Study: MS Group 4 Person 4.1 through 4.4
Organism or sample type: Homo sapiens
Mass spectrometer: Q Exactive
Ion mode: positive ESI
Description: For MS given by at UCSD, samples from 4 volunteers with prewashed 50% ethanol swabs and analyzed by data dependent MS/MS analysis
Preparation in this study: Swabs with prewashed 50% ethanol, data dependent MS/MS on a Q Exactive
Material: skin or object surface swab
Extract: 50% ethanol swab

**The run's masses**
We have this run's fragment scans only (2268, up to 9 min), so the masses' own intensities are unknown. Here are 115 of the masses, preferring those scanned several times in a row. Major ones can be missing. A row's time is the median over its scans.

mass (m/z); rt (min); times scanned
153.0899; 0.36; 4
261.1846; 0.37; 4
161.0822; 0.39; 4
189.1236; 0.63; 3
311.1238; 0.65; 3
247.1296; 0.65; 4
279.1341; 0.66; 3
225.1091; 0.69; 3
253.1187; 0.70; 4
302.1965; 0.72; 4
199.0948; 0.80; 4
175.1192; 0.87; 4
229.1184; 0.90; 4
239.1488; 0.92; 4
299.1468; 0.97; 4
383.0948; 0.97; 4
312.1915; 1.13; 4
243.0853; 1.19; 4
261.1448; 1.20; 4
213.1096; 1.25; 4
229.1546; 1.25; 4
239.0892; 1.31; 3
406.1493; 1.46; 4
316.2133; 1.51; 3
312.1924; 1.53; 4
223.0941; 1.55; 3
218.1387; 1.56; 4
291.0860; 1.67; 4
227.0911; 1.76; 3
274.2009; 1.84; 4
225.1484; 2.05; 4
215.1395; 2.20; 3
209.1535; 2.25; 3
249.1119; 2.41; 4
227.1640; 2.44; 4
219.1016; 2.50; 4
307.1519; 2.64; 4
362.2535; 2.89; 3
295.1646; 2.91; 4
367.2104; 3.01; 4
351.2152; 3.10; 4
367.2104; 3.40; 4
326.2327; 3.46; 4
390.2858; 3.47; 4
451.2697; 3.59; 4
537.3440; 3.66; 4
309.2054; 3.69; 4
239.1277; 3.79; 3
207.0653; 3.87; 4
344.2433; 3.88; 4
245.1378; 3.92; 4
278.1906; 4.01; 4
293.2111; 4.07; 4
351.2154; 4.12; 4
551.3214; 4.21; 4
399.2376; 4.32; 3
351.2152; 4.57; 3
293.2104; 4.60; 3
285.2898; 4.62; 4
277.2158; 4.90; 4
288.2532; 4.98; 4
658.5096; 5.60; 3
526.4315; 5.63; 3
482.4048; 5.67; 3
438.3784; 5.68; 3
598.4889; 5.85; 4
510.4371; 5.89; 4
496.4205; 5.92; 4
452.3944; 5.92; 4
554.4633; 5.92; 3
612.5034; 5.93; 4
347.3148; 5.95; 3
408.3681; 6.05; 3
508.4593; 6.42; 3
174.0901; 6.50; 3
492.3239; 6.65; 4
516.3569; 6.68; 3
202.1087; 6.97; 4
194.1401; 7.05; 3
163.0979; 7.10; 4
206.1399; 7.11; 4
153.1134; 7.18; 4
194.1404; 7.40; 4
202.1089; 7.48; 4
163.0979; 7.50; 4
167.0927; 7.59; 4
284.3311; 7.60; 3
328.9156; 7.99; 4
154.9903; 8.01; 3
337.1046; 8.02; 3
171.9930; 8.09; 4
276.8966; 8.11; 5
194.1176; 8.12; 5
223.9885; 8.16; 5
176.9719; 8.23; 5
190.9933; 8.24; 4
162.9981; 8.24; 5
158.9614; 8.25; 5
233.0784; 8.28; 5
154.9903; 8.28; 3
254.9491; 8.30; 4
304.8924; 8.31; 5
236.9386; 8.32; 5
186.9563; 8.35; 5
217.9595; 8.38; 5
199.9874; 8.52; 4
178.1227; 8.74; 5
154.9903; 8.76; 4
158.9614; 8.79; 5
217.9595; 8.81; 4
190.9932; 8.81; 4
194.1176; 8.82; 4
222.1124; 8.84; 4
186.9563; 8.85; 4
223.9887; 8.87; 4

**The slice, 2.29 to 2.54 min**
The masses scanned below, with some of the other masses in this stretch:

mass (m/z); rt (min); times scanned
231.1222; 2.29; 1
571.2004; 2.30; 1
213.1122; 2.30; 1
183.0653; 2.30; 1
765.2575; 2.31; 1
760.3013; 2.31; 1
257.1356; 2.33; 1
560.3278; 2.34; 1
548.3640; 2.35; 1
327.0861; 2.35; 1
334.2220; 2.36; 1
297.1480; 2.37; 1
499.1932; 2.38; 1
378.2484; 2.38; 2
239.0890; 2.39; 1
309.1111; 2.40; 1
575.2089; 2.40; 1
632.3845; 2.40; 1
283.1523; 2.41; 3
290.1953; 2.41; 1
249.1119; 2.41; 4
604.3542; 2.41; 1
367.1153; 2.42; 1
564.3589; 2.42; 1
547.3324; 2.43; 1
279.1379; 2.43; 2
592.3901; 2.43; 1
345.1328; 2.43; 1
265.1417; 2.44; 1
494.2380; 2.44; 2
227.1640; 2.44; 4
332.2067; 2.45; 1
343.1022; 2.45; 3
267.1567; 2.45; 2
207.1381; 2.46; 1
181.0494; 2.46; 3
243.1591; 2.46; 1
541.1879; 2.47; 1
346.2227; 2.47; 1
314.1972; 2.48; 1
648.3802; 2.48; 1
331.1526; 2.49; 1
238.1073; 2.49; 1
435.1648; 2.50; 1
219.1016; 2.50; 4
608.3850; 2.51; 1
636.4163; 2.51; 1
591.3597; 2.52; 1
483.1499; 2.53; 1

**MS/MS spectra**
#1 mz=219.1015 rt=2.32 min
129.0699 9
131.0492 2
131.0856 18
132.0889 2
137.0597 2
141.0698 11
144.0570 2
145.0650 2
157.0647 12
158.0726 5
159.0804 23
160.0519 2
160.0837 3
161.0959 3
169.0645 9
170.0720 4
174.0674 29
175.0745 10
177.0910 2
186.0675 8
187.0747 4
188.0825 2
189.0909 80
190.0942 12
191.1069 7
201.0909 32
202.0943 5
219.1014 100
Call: Ion formula C13H15O3+; adduct and structure open.
Peak assignments:
129.0699 = C10H9+ (C3H6O3 lost)
131.0856 = C10H11+ (C3H4O3 lost)
141.0698 = C11H9+ (C2H6O3 lost)
157.0647 = C11H9O+ (C2H6O2 lost)
159.0804 = C11H11O+ (C2H4O2 lost)
161.0959 = C11H13O+ (C2H2O2 lost)
169.0645 = C12H9O+
174.0674 = C11H10O2+•
175.0745 = C11H11O2+ (C2H4O lost)
186.0675 = C12H10O2+•
187.0747 = C12H11O2+ (CH4O lost)
189.0909 = C12H13O2+ (CH2O lost)
191.1069 = C12H15O2+ (CO lost)
201.0909 = C13H13O2+ (H2O lost)
219.1014 = precursor

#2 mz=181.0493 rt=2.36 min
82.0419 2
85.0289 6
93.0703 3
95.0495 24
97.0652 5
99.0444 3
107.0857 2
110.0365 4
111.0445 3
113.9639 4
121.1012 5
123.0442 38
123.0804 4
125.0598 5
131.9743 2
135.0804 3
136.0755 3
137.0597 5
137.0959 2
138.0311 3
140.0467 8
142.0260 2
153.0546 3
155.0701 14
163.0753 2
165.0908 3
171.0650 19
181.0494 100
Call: Ion formula C9H9O4+; adduct and structure open. May be an in-source fragment.
Peak assignments:
85.0289 = C4H5O2+ (C5H4O2 lost)
93.0703 = C7H9+ (C2O4 lost)
95.0495 = C6H7O+ (C3H2O3 lost)
97.0652 = C6H9O+ (C3O3 lost)
99.0444 = C5H7O2+ (C4H2O2 lost)
110.0365 = C6H6O2+•
111.0445 = C6H7O2+ (C3H2O2 lost)
123.0442 = C7H7O2+ (C2H2O2 lost)
125.0598 = C7H9O2+ (C2O2 lost)
137.0597 = C8H9O2+ (CO2 lost)
140.0467 = C7H8O3+•
153.0546 = C8H9O3+ (CO lost)
181.0494 = precursor

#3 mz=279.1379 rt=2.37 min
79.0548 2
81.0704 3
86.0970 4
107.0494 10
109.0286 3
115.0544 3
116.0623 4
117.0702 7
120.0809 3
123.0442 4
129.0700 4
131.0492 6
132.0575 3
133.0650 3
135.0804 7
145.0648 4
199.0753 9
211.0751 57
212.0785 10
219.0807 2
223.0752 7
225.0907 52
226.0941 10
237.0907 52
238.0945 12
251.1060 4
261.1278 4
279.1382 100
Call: Ion formula C19H19O2+; adduct and structure open.
Peak assignments:
81.0704 = C6H9+
107.0494 = C7H7O+
109.0286 = C6H5O2+
115.0544 = C9H7+
117.0702 = C9H9+
123.0442 = C7H7O2+
129.0700 = C10H9+
131.0492 = C9H7O+
133.0650 = C9H9O+
135.0804 = C9H11O+
145.0648 = C10H9O+
199.0753 = C13H11O2+ (C6H8 lost)
211.0751 = C14H11O2+ (C5H8 lost)
219.0807 = C16H11O+ (C3H8O lost)
223.0752 = C15H11O2+ (C4H8 lost)
225.0907 = C15H13O2+ (C4H6 lost)
237.0907 = C16H13O2+ (C3H6 lost)
251.1060 = C17H15O2+ (C2H4 lost)
261.1278 = C19H17O+ (H2O lost)
279.1382 = precursor

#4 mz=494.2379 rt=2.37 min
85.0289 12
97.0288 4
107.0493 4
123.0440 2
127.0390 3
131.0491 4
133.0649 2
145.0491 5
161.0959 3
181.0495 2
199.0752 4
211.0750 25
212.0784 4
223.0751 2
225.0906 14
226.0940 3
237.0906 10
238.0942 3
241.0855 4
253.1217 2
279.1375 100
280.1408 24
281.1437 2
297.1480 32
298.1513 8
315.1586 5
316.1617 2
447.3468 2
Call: Likely formula C25H32O9 ([M+NH4]+, ion C25H36NO9+).

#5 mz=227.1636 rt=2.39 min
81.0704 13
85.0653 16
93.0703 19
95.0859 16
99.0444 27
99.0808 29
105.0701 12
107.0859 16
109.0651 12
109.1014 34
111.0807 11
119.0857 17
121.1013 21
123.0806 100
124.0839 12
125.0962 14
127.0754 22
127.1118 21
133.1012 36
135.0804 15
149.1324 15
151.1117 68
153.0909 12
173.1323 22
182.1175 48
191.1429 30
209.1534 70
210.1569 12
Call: Likely formula C13H22O3 ([M+H]+, ion C13H23O3+).
Peak assignments:
81.0704 = C6H9+
85.0653 = C5H9O+
93.0703 = C7H9+
95.0859 = C7H11+
99.0444 = C5H7O2+
99.0808 = C6H11O+
105.0701 = C8H9+
107.0859 = C8H11+
109.0651 = C7H9O+
109.1014 = C8H13+
111.0807 = C7H11O+
119.0857 = C9H11+
121.1013 = C9H13+
123.0806 = C8H11O+
125.0962 = C8H13O+
127.0754 = C7H11O2+
127.1118 = C8H15O+
133.1012 = C10H13+
149.1324 = C11H17+ (C2H6O3 lost)
151.1117 = C10H15O+ (C3H8O2 lost)
153.0909 = C9H13O2+ (C4H10O lost)
173.1323 = C13H17+ (3 H2O lost)
191.1429 = C13H19O+ (2 H2O lost)
209.1534 = C13H21O2+ (H2O lost)

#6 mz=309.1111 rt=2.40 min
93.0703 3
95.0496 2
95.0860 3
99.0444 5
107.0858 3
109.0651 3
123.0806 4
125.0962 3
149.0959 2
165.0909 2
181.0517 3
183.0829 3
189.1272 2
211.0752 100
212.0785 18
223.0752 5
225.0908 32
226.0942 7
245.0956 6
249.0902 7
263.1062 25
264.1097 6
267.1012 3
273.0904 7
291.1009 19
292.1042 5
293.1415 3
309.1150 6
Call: Best ion formula, uncertain: C19H17O4+.
Peak assignments:
99.0444 = C5H7O2+
211.0752 = C14H11O2+ (C5H6O2 lost)
223.0752 = C15H11O2+ (C4H6O2 lost)
225.0908 = C15H13O2+ (C4H4O2 lost)
245.0956 = C18H13O+ (CH2O2 + H2O lost)
249.0902 = C17H13O2+ (C2H4O2 lost)
263.1062 = C18H15O2+ (CH2O2 lost)
273.0904 = C19H13O2+ (2 H2O lost)
291.1009 = C19H15O3+ (H2O lost)
309.1150 = precursor
Candidates for C19H16O4 [M+H]+, with the chance of each:
O=C1C=Cc2ccc(O)c(c2)-c2cc(ccc2O)CCC(=O)C1 (in silico), p=0.07
O=C1C=CC(=O)Cc2ccc(O)c(c2)-c2cc(ccc2O)CC1 (in silico), p=0.04
other, p=0.89

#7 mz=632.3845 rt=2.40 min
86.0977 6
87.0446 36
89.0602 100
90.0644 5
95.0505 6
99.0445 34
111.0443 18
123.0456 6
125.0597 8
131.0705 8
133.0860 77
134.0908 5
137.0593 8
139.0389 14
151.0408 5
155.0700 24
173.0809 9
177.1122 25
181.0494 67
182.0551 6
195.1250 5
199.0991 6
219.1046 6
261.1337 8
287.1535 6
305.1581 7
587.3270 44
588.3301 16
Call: Best ion formula, uncertain: C28H58NO14+. The call may need more than this one scan.
Peak assignments:
87.0446 = C4H7O2+
89.0602 = C4H9O2+
99.0445 = C5H7O2+
111.0443 = C6H7O2+
125.0597 = C7H9O2+
131.0705 = C6H11O3+
133.0860 = C6H13O3+
137.0593 = C8H9O2+
139.0389 = C7H7O3+
155.0700 = C8H11O3+
173.0809 = C8H13O4+
177.1122 = C8H17O4+
181.0494 = C9H9O4+
261.1337 = C12H21O6+
587.3270 = C26H51O14+ (C2H7N lost)
Candidates for C28H54O14 [M+NH4]+, with the chance of each:
CCCCCC(=O)OCCOCCOCCOCCOCCOCCOCCOCCOCCOCCOCC(=O)O, p=0.25
other, p=0.75

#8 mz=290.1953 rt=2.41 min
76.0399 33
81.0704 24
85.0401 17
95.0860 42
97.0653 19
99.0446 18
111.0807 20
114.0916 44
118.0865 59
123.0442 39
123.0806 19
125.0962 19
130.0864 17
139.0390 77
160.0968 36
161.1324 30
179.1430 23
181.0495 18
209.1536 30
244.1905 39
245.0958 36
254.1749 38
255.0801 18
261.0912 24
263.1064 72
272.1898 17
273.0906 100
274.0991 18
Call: Best ion formula, uncertain: C14H28NO5+.
Peak assignments:
76.0399 = C2H6NO2+
81.0704 = C6H9+
95.0860 = C7H11+
97.0653 = C6H9O+
99.0446 = C5H7O2+
111.0807 = C7H11O+
114.0916 = C6H12NO+
118.0865 = C5H12NO2+
123.0442 = C7H7O2+
123.0806 = C8H11O+
125.0962 = C8H13O+
130.0864 = C6H12NO2+
139.0390 = C7H7O3+
160.0968 = C7H14NO3+
161.1324 = C12H17+
179.1430 = C12H19O+
209.1536 = C13H21O2+
244.1905 = C13H26NO3+ (CH2O2 lost)
254.1749 = C14H24NO3+ (2 H2O lost)

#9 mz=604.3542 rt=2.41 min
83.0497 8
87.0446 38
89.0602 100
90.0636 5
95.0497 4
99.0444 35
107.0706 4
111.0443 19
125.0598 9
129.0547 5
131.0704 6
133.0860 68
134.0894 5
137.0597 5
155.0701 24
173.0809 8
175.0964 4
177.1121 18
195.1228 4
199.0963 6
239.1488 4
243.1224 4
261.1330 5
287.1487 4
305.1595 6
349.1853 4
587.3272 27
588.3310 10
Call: Likely formula C26H50O14 ([M+NH4]+, ion C26H54NO14+).
Peak assignments:
83.0497 = C5H7O+
87.0446 = C4H7O2+
89.0602 = C4H9O2+
95.0497 = C6H7O+
99.0444 = C5H7O2+
111.0443 = C6H7O2+
125.0598 = C7H9O2+
129.0547 = C6H9O3+
131.0704 = C6H11O3+
133.0860 = C6H13O3+
137.0597 = C8H9O2+
155.0701 = C8H11O3+
173.0809 = C8H13O4+
177.1121 = C8H17O4+
195.1228 = C8H19O5+
199.0963 = C10H15O4+
243.1224 = C12H19O5+
261.1330 = C12H21O6+
305.1595 = C14H25O7+
587.3272 = C26H51O14+ (NH3 lost)

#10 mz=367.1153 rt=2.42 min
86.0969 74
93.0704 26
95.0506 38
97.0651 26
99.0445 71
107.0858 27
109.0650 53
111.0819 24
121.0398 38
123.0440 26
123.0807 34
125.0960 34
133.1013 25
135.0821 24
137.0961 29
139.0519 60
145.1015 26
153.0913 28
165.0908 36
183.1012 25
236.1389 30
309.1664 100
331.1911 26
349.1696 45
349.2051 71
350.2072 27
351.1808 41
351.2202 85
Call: Small ions: 153.0913 C9H13O2+, 145.1015 C11H13+, 137.0961 C9H13O+, 133.1013 C10H13+, 125.0960 C8H13O+, 123.0807 C8H11O+, 123.0440 C7H7O2+, 109.0650 C7H9O+, 107.0858 C8H11+, 99.0445 C5H7O2+, 97.0651 C6H9O+, 93.0704 C7H9+, 86.0969 C5H12N+. Commonly read as 86.0969 (leucine or isoleucine immonium), though other structures fit.

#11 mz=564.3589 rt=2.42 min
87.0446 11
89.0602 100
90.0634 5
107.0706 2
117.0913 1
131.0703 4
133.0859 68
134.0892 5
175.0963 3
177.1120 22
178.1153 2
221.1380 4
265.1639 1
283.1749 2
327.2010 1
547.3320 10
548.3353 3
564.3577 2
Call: [M+NH4]+ of dodecaethylene glycol (C24H50O13); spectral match. O(CCO)CCOCCOCCOCCOCCOCCOCCOCCOCCOCCOCCO.
Peak assignments:
87.0446 = C4H7O2+
89.0602 = C4H9O2+ (*CCOCCO)
117.0913 = C6H13O2+
131.0703 = C6H11O3+
133.0859 = C6H13O3+ (*CCOCCOCCO)
175.0963 = C8H15O4+
177.1120 = C8H17O4+ (*CCOCCOCCOCCO)
221.1380 = C10H21O5+ (*CCOCCOCCOCCOCCO)
265.1639 = C12H25O6+ (*CCOCCOCCOCCOCCOCCO)
547.3320 = C24H51O13+ (NH3 lost)
564.3577 = precursor

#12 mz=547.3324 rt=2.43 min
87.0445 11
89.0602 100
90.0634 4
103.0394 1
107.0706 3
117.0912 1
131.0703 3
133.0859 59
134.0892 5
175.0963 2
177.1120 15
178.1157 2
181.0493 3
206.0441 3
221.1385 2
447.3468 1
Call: Comes out with scan 11, and together they fit one molecule, C24H50O13, as [M+NH4]+ there and [M+H]+ here. [M+H]+ of C24H50O13, probably dodecaethylene glycol, OCCOCCOCCOCCOCCOCCOCCOCCOCCOCCOCCOCCO. Class: Organooxygen compounds.
Peak assignments:
87.0445 = C4H7O2+
89.0602 = C4H9O2+ (*CCOCCO)
133.0859 = C6H13O3+ (*CCOCCOCCO)
177.1120 = C8H17O4+ (*CCOCCOCCOCCO)
Candidates for C24H50O13 [M+H]+, with the chance of each:
dodecaethylene glycol, OCCOCCOCCOCCOCCOCCOCCOCCOCCOCCOCCOCCO, p=0.84
other, p=0.16

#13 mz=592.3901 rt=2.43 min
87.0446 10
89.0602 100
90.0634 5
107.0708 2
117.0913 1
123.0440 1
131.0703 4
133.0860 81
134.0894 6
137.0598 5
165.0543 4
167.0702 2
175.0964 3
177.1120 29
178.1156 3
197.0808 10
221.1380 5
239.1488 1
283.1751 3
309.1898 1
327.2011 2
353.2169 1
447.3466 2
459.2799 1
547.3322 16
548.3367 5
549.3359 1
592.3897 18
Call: Likely formula C26H54O13 ([M+NH4]+, ion C26H58NO13+).
Peak assignments:
87.0446 = C4H7O2+
89.0602 = C4H9O2+
131.0703 = C6H11O3+
133.0860 = C6H13O3+
137.0598 = C8H9O2+
177.1120 = C8H17O4+
197.0808 = C10H13O4+
221.1380 = C10H21O5+
547.3322 = C24H51O13+ (C2H7N lost)
592.3897 = precursor
Candidates for C26H54O13 [M+NH4]+, with the chance of each:
CCOCCOCCOCCOCCOCCOCCOCCOCCOCCOCCOCCOCCO, p=0.43
OCCOCCOCCOCCOCCOCCCCOCCOCCOCCOCCOCCOCCO, p=0.05
other, p=0.52

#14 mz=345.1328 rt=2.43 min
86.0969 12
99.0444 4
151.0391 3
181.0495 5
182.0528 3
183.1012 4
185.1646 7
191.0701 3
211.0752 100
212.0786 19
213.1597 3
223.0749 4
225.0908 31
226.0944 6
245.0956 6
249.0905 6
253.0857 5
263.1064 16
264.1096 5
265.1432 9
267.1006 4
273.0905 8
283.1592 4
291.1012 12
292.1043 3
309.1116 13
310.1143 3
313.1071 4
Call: Mass differences fit 2 H2O to 309.1116, 3 H2O to 291.1012. Small ions: 86.0969 C5H12N+.

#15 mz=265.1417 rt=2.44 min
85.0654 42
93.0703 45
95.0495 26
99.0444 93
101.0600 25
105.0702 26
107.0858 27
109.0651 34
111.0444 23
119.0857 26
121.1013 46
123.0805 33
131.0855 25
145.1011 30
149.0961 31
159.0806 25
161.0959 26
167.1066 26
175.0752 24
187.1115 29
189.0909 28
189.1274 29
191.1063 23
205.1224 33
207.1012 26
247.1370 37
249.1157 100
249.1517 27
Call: Small ions: 149.0961 C10H13O+, 145.1011 C11H13+, 131.0855 C10H11+, 123.0805 C8H11O+, 121.1013 C9H13+, 119.0857 C9H11+, 111.0444 C6H7O2+, 109.0651 C7H9O+, 107.0858 C8H11+, 105.0702 C8H9+, 101.0600 C5H9O2+, 99.0444 C5H7O2+, 95.0495 C6H7O+, 93.0703 C7H9+, 85.0654 C5H9O+.

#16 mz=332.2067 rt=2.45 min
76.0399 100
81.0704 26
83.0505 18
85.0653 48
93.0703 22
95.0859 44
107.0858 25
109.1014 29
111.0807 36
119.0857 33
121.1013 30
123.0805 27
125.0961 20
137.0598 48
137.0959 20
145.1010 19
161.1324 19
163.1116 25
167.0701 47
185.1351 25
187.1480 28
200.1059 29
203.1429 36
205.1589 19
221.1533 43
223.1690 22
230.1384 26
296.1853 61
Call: Likely formula C16H29NO6 ([M+H]+, ion C16H30NO6+).
Peak assignments:
76.0399 = C2H6NO2+
81.0704 = C6H9+
85.0653 = C5H9O+
93.0703 = C7H9+
95.0859 = C7H11+
107.0858 = C8H11+
109.1014 = C8H13+
111.0807 = C7H11O+
119.0857 = C9H11+
121.1013 = C9H13+
123.0805 = C8H11O+
125.0961 = C8H13O+
137.0598 = C8H9O2+
137.0959 = C9H13O+
145.1010 = C11H13+
161.1324 = C12H17+
163.1116 = C11H15O+
167.0701 = C9H11O3+
187.1480 = C14H19+
203.1429 = C14H19O+
205.1589 = C14H21O+
221.1533 = C14H21O2+
223.1690 = C14H23O2+
230.1384 = C11H20NO4+
296.1853 = C16H26NO4+ (2 H2O lost)

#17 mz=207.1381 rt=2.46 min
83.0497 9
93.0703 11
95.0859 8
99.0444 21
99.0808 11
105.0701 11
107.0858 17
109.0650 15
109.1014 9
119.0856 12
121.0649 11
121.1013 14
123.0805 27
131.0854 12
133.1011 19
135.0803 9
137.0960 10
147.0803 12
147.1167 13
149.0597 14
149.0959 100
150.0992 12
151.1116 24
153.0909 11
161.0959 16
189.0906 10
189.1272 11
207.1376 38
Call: Ion formula C13H19O2+; adduct and structure open.
Peak assignments:
83.0497 = C5H7O+
93.0703 = C7H9+
95.0859 = C7H11+
99.0444 = C5H7O2+
99.0808 = C6H11O+
105.0701 = C8H9+
107.0858 = C8H11+
109.0650 = C7H9O+ (C6H10O lost)
109.1014 = C8H13+ (C5H6O2 lost)
119.0856 = C9H11+ (C4H8O2 lost)
121.0649 = C8H9O+ (C5H10O lost)
121.1013 = C9H13+ (C4H6O2 lost)
123.0805 = C8H11O+ (C5H8O lost)
131.0854 = C10H11+ (C3H8O2 lost)
133.1011 = C10H13+ (C3H6O2 lost)
135.0803 = C9H11O+ (C4H8O lost)
137.0960 = C9H13O+ (C4H6O lost)
147.0803 = C10H11O+ (C3H8O lost)
147.1167 = C11H15+ (C2H4O2 lost)
149.0597 = C9H9O2+ (C4H10 lost)
149.0959 = C10H13O+ (C3H6O lost)
151.1116 = C10H15O+ (C3H4O lost)
153.0909 = C9H13O2+ (C4H6 lost)
161.0959 = C11H13O+ (C2H6O lost)
189.1272 = C13H17O+ (H2O lost)
207.1376 = precursor

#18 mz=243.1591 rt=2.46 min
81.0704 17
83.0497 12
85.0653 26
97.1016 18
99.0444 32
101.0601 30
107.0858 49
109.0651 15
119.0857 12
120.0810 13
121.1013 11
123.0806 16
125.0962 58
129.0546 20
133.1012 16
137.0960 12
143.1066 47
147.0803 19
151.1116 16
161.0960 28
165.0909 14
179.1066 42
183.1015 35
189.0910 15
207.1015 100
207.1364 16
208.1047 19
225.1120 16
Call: Mass differences fit C6H10O4 to 97.1016. Small ions: 151.1116 C10H15O+, 143.1066 C8H15O2+, 137.0960 C9H13O+, 129.0546 C6H9O3+, 125.0962 C8H13O+, 123.0806 C8H11O+, 121.1013 C9H13+, 120.0810 C8H10N+, 109.0651 C7H9O+, 107.0858 C8H11+, 101.0601 C5H9O2+, 99.0444 C5H7O2+, 97.1016 C7H13+, 85.0653 C5H9O+, 83.0497 C5H7O+, 81.0704 C6H9+.

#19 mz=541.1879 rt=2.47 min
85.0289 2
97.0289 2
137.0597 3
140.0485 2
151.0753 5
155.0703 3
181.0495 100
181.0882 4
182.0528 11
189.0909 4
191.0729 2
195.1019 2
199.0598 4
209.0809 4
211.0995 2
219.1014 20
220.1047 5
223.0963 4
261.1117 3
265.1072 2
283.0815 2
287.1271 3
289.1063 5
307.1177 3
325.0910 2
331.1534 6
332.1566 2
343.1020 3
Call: Tentative formulas, best first: C20H33N2O15+ 0.77. Under C20H33N2O15+: peaks explained: 331.1534 C19H23O5+, 289.1063 C16H17O5+, 219.1014 C13H15O3+, 181.0495 C9H9O4+, 151.0753 C9H11O2+.

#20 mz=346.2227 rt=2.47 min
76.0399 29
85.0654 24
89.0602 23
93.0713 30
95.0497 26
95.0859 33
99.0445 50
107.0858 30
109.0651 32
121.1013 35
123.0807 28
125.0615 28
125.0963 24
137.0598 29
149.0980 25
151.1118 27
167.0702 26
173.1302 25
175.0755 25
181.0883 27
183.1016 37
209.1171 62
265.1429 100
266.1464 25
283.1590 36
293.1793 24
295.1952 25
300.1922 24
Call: Small ions: 151.1118 C10H15O+, 125.0963 C8H13O+, 123.0807 C8H11O+, 121.1013 C9H13+, 109.0651 C7H9O+, 107.0858 C8H11+, 99.0445 C5H7O2+, 95.0859 C7H11+, 95.0497 C6H7O+, 89.0602 C4H9O2+, 85.0654 C5H9O+, 76.0399 C2H6NO2+. Commonly read as 89.0602 (polyethylene glycol unit), though other structures fit. Tentative formulas, best first: C17H32NO6+ 0.40.

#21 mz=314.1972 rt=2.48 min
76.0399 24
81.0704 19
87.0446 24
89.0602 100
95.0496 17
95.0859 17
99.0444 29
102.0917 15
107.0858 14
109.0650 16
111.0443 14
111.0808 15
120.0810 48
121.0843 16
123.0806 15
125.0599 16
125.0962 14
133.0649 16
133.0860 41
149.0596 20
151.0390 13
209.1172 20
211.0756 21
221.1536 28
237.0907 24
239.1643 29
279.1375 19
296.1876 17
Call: Best ion formula, uncertain: C16H28NO5+. This ion alone may not settle the call.
Peak assignments:
76.0399 = C2H6NO2+
81.0704 = C6H9+
87.0446 = C4H7O2+
89.0602 = C4H9O2+
95.0496 = C6H7O+
95.0859 = C7H11+
99.0444 = C5H7O2+
102.0917 = C5H12NO+
107.0858 = C8H11+
109.0650 = C7H9O+
111.0443 = C6H7O2+
111.0808 = C7H11O+
120.0810 = C8H10N+
123.0806 = C8H11O+
125.0599 = C7H9O2+
125.0962 = C8H13O+
133.0649 = C9H9O+
133.0860 = C6H13O3+
149.0596 = C9H9O2+
151.0390 = C8H7O3+
209.1172 = C12H17O3+
221.1536 = C14H21O2+ (C2H7NO3 lost)
239.1643 = C14H23O3+ (C2H5NO2 lost)

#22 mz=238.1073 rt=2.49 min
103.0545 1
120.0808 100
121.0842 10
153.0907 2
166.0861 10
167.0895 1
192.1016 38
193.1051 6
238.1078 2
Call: Tentatively N-lactoyl-phenylalanine, CC(O)C(=O)NC(Cc1ccccc1)C(=O)O (C12H15NO4, [M+H]+). Class: Carboxylic acids and derivatives.
Peak assignments:
120.0808 = C8H10N+
166.0861 = C9H12NO2+ (C3H4O2 lost)
192.1016 = C11H14NO2+ (CH2O2 lost)
238.1078 = precursor
Candidates for C12H15NO4 [M+H]+, with the chance of each:
N-lactoyl-phenylalanine, CC(O)C(=O)NC(Cc1ccccc1)C(=O)O, p=0.60
3-hydroxypropionyl phenylalanine, O=C(CCO)NC(Cc1ccccc1)C(=O)O, p=0.07
other, p=0.33

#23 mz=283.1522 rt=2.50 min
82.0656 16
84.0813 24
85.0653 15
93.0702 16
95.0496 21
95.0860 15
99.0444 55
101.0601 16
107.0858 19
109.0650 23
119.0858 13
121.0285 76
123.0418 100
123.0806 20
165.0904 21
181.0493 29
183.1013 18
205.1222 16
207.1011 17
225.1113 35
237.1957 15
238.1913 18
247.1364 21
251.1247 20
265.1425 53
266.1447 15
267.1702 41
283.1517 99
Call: Mass differences fit H2O to 265.1425. Small ions: 123.0806 C8H11O+, 119.0858 C9H11+, 107.0858 C8H11+, 101.0601 C5H9O2+, 99.0444 C5H7O2+, 95.0860 C7H11+, 93.0702 C7H9+, 85.0653 C5H9O+, 84.0813 C5H10N+, 82.0656 C5H8N+. Commonly read as 84.0813 (lysine or pipecolate immonium), though other structures fit.

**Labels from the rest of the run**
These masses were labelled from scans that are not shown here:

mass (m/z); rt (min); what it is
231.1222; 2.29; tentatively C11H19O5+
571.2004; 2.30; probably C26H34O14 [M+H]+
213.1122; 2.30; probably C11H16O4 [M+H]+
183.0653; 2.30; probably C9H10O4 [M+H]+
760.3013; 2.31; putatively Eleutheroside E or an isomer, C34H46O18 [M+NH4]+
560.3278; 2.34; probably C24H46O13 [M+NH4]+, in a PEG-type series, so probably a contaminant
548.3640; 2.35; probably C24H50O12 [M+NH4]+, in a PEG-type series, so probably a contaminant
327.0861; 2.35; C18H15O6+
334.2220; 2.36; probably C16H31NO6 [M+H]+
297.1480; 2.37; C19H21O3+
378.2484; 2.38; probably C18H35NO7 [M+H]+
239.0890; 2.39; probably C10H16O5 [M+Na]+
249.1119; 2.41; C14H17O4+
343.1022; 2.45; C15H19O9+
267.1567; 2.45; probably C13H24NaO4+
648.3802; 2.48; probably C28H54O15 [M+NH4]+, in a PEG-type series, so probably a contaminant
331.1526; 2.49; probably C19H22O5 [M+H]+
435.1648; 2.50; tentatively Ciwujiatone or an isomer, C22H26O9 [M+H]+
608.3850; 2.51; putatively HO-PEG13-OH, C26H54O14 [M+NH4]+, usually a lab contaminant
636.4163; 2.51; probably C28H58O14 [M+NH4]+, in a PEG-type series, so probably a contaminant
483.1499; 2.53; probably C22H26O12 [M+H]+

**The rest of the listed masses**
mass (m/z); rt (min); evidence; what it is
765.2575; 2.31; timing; probably [M+Na]+ of the molecule that gives 760.3013 (putatively Eleutheroside E or an isomer)
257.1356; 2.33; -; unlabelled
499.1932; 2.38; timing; probably [M+Na]+ of the molecule that gives 494.2380 (C25H32O9)
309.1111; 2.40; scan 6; tentatively C19H17O4+
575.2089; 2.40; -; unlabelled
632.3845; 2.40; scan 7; tentatively C28H58NO14+
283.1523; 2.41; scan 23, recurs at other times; unlabelled (perhaps background, or a peak's tail)
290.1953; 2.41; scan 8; tentatively C14H28NO5+
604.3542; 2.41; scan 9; probably C26H50O14 [M+NH4]+, in a PEG-type series, so probably a contaminant
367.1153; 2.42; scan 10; unlabelled
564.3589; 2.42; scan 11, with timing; probably [M+NH4]+ of the molecule that gives 547.3324 (likely dodecaethylene glycol), usually a lab contaminant
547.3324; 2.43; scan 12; likely dodecaethylene glycol, C24H50O13 [M+H]+, usually a lab contaminant
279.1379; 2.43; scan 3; C19H19O2+
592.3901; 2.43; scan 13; probably C26H54O13 [M+NH4]+, in a PEG-type series, so probably a contaminant
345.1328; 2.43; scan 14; unlabelled
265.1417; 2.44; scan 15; unlabelled
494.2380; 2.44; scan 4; probably C25H32O9 [M+NH4]+
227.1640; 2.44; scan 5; probably C13H22O3 [M+H]+
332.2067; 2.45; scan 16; probably C16H29NO6 [M+H]+
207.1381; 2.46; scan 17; C13H19O2+
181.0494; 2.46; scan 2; C9H9O4+
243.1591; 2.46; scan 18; unlabelled
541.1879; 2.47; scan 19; unlabelled
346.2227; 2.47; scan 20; unlabelled
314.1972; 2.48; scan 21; tentatively C16H28NO5+
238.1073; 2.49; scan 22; tentatively N-lactoyl-phenylalanine, C12H15NO4 [M+H]+
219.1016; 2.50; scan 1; C13H15O3+
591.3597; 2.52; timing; probably [M+H]+ of the molecule that gives 608.3850 (putatively HO-PEG13-OH), usually a lab contaminant

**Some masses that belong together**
- At 2.31 min, 2 masses probably come from one molecule, putatively Eleutheroside E or an isomer (C34H46O18): 760.3013 [M+NH4]+ and 765.2575 [M+Na]+.
- At 2.43 min, 2 masses probably come from one molecule, likely dodecaethylene glycol (C24H50O13), usually a lab contaminant: 547.3324 [M+H]+ and 564.3589 [M+NH4]+.
- At 2.44 min, 2 masses probably come from one molecule, C25H32O9: 494.2380 [M+NH4]+ and 499.1932 [M+Na]+.
- At 2.51 min, 2 masses probably come from one molecule, putatively HO-PEG13-OH (C26H54O14), usually a lab contaminant: 608.3850 [M+NH4]+ and 591.3597 [M+H]+.